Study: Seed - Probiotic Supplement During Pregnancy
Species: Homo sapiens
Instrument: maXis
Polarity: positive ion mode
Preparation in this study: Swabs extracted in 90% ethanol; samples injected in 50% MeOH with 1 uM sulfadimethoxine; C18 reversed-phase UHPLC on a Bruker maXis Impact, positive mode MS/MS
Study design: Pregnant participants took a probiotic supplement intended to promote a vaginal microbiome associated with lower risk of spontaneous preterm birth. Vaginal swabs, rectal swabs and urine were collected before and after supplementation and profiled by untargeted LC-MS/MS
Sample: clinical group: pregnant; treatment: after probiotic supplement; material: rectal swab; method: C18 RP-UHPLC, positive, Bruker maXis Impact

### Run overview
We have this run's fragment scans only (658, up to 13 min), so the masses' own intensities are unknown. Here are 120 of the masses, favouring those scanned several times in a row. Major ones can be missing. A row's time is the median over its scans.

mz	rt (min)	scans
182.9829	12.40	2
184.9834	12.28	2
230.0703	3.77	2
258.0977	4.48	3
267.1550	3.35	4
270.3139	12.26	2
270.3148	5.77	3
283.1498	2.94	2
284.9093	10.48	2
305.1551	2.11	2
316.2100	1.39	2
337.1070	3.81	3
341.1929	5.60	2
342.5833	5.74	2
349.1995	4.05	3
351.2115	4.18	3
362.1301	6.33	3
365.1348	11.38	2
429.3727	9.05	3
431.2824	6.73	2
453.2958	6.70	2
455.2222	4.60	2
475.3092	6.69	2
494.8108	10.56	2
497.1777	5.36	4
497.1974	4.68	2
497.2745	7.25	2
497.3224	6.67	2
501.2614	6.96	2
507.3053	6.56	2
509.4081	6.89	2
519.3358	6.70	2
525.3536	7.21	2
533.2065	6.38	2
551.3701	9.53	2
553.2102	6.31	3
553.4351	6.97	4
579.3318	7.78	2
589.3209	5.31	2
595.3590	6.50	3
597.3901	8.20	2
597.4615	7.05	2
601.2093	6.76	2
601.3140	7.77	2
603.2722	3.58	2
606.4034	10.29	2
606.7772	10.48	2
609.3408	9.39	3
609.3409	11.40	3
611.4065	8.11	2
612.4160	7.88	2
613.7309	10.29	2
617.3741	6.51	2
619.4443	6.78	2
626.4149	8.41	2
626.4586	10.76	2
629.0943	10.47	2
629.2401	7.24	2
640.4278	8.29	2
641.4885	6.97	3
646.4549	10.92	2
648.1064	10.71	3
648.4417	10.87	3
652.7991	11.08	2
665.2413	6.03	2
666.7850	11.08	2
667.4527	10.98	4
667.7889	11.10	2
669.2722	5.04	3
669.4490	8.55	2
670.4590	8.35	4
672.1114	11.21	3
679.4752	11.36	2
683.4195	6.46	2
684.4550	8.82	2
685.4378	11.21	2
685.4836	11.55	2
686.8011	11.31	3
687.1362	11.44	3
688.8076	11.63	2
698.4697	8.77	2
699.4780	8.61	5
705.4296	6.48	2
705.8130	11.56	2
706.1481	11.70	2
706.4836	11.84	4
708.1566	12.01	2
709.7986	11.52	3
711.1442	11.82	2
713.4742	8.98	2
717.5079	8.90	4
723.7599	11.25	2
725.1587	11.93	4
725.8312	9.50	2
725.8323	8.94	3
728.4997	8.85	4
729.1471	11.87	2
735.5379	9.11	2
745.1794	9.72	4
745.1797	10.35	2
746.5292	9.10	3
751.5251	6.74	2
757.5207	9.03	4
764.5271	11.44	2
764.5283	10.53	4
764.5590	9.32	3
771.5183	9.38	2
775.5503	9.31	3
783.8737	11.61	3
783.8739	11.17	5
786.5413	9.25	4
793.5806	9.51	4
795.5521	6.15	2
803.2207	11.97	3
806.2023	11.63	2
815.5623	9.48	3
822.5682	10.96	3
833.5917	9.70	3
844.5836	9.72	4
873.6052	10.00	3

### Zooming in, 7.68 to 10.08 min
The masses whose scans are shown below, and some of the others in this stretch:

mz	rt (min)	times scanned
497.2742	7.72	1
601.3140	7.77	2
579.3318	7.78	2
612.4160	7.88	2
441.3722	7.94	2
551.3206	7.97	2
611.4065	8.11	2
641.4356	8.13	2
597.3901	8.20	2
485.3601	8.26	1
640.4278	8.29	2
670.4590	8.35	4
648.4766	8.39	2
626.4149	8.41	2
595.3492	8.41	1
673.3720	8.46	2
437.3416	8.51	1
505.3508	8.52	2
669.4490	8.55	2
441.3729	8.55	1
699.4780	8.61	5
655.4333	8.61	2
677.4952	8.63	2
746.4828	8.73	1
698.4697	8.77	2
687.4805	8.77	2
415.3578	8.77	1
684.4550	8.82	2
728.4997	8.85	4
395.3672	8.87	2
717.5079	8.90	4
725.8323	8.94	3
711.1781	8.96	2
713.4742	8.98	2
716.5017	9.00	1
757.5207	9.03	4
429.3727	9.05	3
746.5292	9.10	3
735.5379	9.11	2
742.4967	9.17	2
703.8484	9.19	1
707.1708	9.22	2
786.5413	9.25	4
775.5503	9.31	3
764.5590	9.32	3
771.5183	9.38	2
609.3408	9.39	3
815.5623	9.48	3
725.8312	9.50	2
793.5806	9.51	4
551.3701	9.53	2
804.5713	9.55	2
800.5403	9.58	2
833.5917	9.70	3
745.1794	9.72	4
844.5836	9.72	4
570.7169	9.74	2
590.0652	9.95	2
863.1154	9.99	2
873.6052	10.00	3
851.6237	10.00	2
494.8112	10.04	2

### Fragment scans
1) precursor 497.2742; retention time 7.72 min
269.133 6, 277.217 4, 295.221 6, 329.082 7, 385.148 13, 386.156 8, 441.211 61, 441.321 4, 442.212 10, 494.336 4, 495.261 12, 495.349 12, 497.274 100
Tentative composition C28H43NaO4P+. Another ion of the same compound would help confirm this.

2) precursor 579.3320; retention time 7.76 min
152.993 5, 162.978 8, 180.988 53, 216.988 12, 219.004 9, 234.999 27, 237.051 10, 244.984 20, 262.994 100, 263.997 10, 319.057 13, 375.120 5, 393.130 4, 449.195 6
Tentative composition C28H52O10P+. A better scan would help confirm this.
Ranked candidates for C28H51O10P [M+H]+: CCCCOC(=O)CC(C(=O)OCCCC)P(=O)(OCCCC)C(CC(=O)OCCCC)C(=O)OCCCC (in silico), p=0.10; something else, p=0.90
Assigned peaks: 449.195: C20H34O9P+; 393.130: C16H26O9P+; 262.994: C8H8O8P+; 244.984: C8H6O7P+; 237.051: C8H14O6P+; 234.999: C7H8O7P+; 219.004: C7H8O6P+; 216.988: C7H6O6P+; 180.988: C4H6O6P+; 162.978: C4H4O5P+

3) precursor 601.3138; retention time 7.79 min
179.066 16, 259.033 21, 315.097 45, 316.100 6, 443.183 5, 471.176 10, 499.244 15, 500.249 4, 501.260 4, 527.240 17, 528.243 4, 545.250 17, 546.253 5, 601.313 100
Ion C28H51NaO10P+, likely [M+Na]+ of C28H51O10P; structure open. A better scan would help confirm this.
Assigned peaks: 601.313: precursor; 545.250: C24H43NaO10P+ (loss of C4H8); 527.240: C24H41NaO9P+ (loss of C4H10O); 471.176: C20H33NaO9P+; 443.183: C19H33NaO8P+

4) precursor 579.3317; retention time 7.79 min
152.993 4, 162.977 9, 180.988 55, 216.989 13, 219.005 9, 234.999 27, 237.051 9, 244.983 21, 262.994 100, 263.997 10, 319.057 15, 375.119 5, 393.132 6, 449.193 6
Elutes with scan 3, and the two masses fit one molecule, C28H51O10P, as [M+Na]+ there and [M+H]+ here. The ion is then C28H52O10P+.
Ranked candidates for C28H51O10P [M+H]+: CCCCOC(=O)CC(C(=O)OCCCC)P(=O)(OCCCC)C(CC(=O)OCCCC)C(=O)OCCCC (in silico), p=0.11; something else, p=0.89
Assigned peaks: 449.193: C20H34O9P+; 393.132: C16H26O9P+; 262.994: C8H8O8P+; 244.983: C8H6O7P+; 237.051: C8H14O6P+; 234.999: C7H8O7P+; 219.005: C7H8O6P+; 216.989: C7H6O6P+; 180.988: C4H6O6P+

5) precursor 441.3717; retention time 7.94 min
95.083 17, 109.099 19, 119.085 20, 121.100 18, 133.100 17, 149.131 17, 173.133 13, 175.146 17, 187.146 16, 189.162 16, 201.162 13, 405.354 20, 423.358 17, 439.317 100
Ion C30H49O2+, likely [M+H]+ of C30H48O2; structure open.

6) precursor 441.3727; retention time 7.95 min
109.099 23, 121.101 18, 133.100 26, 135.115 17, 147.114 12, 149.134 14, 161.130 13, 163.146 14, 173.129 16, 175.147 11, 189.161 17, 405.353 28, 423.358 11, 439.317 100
Ion formula C30H49O2+; adduct and structure open. A better scan would help confirm this. Much of the strong signal is not assigned to this ion.

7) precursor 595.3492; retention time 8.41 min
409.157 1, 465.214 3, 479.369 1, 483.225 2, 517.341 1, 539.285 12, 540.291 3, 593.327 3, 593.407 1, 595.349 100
Neutral losses: C4H8 to 539.285. Formula candidates: C32H51O10+, score 0.34.

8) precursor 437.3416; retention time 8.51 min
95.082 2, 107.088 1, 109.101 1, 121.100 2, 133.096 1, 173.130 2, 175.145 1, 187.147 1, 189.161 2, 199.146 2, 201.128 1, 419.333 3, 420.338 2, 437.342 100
Tentative composition C30H45O2+.

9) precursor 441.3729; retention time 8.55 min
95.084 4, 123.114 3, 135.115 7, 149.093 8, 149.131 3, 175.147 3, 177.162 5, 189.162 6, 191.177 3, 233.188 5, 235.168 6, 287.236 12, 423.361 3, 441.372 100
Likely 11-oxo-alpha-amyrin, CC1CCC2(C)CCC3(C)C(=CC(=O)C4C5(C)CCC(O)C(C)(C)C5CCC43C)C2C1C (C30H48O2, [M+H]+). Class: Prenol lipids.
Ranked candidates for C30H48O2 [M+H]+: 11-oxo-alpha-amyrin, CC1CCC2(C)CCC3(C)C(=CC(=O)C4C5(C)CCC(O)C(C)(C)C5CCC43C)C2C1C, p=0.72; 11-oxo-beta-amyrin, CC1(C)CCC2(C)CCC3(C)C(=CC(=O)C4C5(C)CCC(O)C(C)(C)C5CCC43C)C2C1, p=0.16; something else, p=0.12
Assigned peaks: 441.372: precursor; 423.361: C30H47O+ (loss of H2O); 287.236: C20H31O+; 235.168: C15H23O2+; 233.188: C16H25O+; 177.162: C13H21+; 175.147: C13H19+; 149.131: C11H17+; 95.084: C7H11+

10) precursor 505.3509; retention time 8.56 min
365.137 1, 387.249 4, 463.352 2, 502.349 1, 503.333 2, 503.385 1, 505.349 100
Tentative composition C28H50NaO6+. Another ion of the same compound would help confirm this.

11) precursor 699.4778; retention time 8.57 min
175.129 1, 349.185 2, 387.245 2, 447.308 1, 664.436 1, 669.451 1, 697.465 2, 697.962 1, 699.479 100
Tentative composition C40H68NaO8+. A better scan would help confirm this.

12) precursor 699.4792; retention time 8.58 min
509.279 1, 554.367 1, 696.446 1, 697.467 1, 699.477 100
Tentative composition C40H68NaO8+. A better scan would help confirm this.

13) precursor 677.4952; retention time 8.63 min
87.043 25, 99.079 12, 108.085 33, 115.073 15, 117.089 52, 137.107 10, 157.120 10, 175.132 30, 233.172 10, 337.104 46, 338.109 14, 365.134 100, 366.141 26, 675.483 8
Tentative composition C40H69O8+. Another ion of the same compound would help confirm this.

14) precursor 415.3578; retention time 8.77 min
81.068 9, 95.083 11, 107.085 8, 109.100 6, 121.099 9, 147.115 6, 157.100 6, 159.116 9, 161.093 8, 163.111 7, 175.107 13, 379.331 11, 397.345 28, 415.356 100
Tentative composition C28H47O2+. Class: Steroids and steroid derivatives.
Ranked candidates for C28H46O2 [M+H]+: 5alpha-ergosta-7,22-diene-3beta,5-diol, CC(C)C(C)C=CC(C)C1CCC2C3=CCC4(O)CC(O)CCC4(C)C3CCC21C, p=0.07; ergosta-7,22-diene-3beta,6beta-diol, CC(C)C(C)C=CC(C)C1CCC2C3=CC(O)C4CC(O)CCC4(C)C3CCC21C, p=0.04; CC(C)CCCC(C)C1CCC2C3C(C=O)C=C4CC(O)CCC4(C)C3CCC12C, p=0.03; something else, p=0.86
Assigned peaks: 415.356: precursor; 397.345: C28H45O+ (loss of H2O); 163.111: C11H15O+; 159.116: C12H15+; 157.100: C12H13+; 109.100: C8H13+; 107.085: C8H11+; 81.068: C6H9+

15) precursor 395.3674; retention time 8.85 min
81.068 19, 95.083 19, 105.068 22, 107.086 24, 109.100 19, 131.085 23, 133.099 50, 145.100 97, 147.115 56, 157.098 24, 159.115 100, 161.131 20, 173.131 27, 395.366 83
Tentative composition C29H47+. Another ion of the same compound would help confirm this. Much of the strong signal is not assigned to this ion.

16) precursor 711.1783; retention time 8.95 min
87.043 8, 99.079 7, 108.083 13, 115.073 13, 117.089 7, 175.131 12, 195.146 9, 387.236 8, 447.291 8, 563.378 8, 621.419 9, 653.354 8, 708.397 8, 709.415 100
Low-mass fragments fit 108.083 C7H10N+, 87.043 C4H7O2+.

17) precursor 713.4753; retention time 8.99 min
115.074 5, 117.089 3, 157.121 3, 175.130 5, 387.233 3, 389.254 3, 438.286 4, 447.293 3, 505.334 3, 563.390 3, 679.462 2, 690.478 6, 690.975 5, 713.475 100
Unassigned.

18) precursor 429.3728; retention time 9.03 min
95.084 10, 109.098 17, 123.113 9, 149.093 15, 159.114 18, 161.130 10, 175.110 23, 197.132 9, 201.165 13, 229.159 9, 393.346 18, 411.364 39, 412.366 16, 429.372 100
Ion formula C29H49O2+; adduct and structure open. A better scan would help confirm this.

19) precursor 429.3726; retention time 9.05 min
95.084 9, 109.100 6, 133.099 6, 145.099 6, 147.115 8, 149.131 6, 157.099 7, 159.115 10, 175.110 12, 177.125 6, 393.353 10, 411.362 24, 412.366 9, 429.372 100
Tentatively CCC(CCC(C)C1CCC2C3C(=O)C=C4CC(O)CCC4(C)C3CCC12C)C(C)C or a related isomer (C29H48O2, [M+H]+).
Ranked candidates for C29H48O2 [M+H]+: CCC(CCC(C)C1CCC2C3C(=O)C=C4CC(O)CCC4(C)C3CCC12C)C(C)C, p=0.24; 6alpha-hydroxystigmast-4-en-3-one, CCC(CCC(C)C1CCC2C3CC(O)C4=CC(=O)CCC4(C)C3CCC12C)C(C)C, p=0.10; CCC(CCC(C)C1CCC2C3C(C=O)=C4CC(O)CCC4(C)C3CCC12C)C(C)C, p=0.05; something else, p=0.61
Assigned peaks: 429.372: precursor; 411.362: C29H47O+ (loss of H2O); 393.353: C29H45+ (loss of 2 H2O); 175.110: C12H15O+; 159.115: C12H15+; 109.100: C8H13+; 95.084: C7H11+

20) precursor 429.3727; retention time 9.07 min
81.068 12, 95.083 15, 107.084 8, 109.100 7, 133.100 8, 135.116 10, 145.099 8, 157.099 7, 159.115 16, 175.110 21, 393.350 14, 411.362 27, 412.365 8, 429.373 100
Tentatively CCC(CCC(C)C1CCC2C3C(=O)C=C4CC(O)CCC4(C)C3CCC12C)C(C)C or a related isomer (C29H48O2, [M+H]+).
Ranked candidates for C29H48O2 [M+H]+: CCC(CCC(C)C1CCC2C3C(=O)C=C4CC(O)CCC4(C)C3CCC12C)C(C)C, p=0.24; 6alpha-hydroxystigmast-4-en-3-one, CCC(CCC(C)C1CCC2C3CC(O)C4=CC(=O)CCC4(C)C3CCC12C)C(C)C, p=0.10; CCC(CCC(C)C1CCC2C3C(C=O)=C4CC(O)CCC4(C)C3CCC12C)C(C)C, p=0.05; something else, p=0.61
Assigned peaks: 429.373: precursor; 411.362: C29H47O+ (loss of H2O); 393.350: C29H45+ (loss of 2 H2O); 135.116: C10H15+; 133.100: C10H13+; 109.100: C8H13+; 81.068: C6H9+

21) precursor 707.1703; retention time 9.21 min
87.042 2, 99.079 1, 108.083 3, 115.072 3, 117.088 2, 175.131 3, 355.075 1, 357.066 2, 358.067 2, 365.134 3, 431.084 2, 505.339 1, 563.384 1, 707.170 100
Likely siloxane background ion. A better scan would help confirm this.

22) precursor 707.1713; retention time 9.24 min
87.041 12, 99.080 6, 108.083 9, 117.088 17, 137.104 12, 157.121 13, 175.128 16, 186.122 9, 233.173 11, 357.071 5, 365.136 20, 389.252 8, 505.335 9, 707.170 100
Likely siloxane background ion. A better scan would help confirm this.

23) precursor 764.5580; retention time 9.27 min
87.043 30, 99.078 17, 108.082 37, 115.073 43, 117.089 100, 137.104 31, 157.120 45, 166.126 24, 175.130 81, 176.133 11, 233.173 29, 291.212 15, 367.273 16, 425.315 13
Low-mass fragments fit 108.082 C7H10N+, 87.043 C4H7O2+.

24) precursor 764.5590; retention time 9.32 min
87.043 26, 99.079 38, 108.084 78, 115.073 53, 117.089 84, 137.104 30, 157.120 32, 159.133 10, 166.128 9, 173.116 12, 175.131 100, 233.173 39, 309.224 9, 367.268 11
Tentative composition C44H79NO7P+. A better scan would help confirm this.

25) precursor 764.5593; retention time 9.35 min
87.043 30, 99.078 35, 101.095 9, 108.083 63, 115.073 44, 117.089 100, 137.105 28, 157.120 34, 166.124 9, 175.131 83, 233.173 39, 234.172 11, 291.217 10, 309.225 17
Tentative composition C44H79NO7P+. A better scan would help confirm this.

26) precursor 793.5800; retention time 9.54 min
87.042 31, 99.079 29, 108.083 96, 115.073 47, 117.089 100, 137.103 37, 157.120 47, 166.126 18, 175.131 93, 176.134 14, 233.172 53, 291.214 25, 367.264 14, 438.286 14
Tentative composition C44H83NaO8P+. Another ion of the same compound would help confirm this. Much of the strong signal is not assigned to this ion.

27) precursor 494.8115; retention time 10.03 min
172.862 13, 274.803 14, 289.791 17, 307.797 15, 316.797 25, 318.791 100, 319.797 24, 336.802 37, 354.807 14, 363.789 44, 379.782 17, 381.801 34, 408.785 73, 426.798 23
Likely inorganic or metal-containing ion.

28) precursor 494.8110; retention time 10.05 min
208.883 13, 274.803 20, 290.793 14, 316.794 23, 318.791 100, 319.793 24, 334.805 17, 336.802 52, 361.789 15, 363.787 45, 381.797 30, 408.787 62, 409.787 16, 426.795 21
Likely inorganic or metal-containing ion.

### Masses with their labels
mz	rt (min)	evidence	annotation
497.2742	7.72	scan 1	tentatively C28H43NaO4P+
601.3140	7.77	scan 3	probably C28H51O10P [M+Na]+
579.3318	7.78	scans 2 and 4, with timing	probably [M+H]+ of the molecule that gives 601.3140 (C28H51O10P)
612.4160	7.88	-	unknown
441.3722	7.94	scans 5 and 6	probably C30H48O2 [M+H]+
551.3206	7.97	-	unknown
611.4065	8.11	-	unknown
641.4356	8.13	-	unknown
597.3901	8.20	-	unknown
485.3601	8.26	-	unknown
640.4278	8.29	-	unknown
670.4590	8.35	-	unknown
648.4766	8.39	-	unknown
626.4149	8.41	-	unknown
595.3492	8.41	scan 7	unknown
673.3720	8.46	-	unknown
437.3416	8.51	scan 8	tentatively C30H45O2+
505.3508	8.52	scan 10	tentatively C28H50NaO6+
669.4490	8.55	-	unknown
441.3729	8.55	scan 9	likely 11-oxo-alpha-amyrin, C30H48O2 [M+H]+
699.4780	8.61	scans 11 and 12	tentatively C40H68NaO8+
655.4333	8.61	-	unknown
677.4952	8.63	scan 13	tentatively C40H69O8+
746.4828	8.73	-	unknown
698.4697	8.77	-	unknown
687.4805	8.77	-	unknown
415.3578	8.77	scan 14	tentatively C28H47O2+
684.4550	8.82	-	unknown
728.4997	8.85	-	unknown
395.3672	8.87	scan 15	tentatively C29H47+ (the spectrum may be mixed)
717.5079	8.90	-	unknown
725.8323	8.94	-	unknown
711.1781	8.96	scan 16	unknown
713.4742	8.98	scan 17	unknown
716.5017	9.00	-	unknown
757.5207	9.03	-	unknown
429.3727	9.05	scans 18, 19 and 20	tentatively CCC(CCC(C)C1CCC2C3C(=O)C=C4CC(O)CCC4(C)C3CCC12C)C(C)C or an isomer, C29H48O2 [M+H]+
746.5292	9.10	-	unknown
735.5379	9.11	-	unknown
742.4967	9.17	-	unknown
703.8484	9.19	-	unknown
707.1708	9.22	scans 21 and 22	probably a siloxane background ion
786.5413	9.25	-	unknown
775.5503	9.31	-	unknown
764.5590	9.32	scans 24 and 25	tentatively C44H79NO7P+
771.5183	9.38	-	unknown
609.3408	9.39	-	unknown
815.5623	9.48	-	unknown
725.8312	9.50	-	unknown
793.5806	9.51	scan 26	tentatively C44H83NaO8P+ (the spectrum may be mixed)
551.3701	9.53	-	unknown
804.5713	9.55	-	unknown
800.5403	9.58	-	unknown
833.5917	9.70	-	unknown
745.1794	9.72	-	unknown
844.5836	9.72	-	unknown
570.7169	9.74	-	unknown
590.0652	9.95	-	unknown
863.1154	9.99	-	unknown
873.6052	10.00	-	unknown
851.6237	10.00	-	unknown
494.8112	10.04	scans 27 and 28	probably an inorganic or metal-containing ion

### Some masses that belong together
- At 7.77 min, 2 masses probably come from one molecule, C28H51O10P: 601.3140 [M+Na]+ and 579.3318 [M+H]+.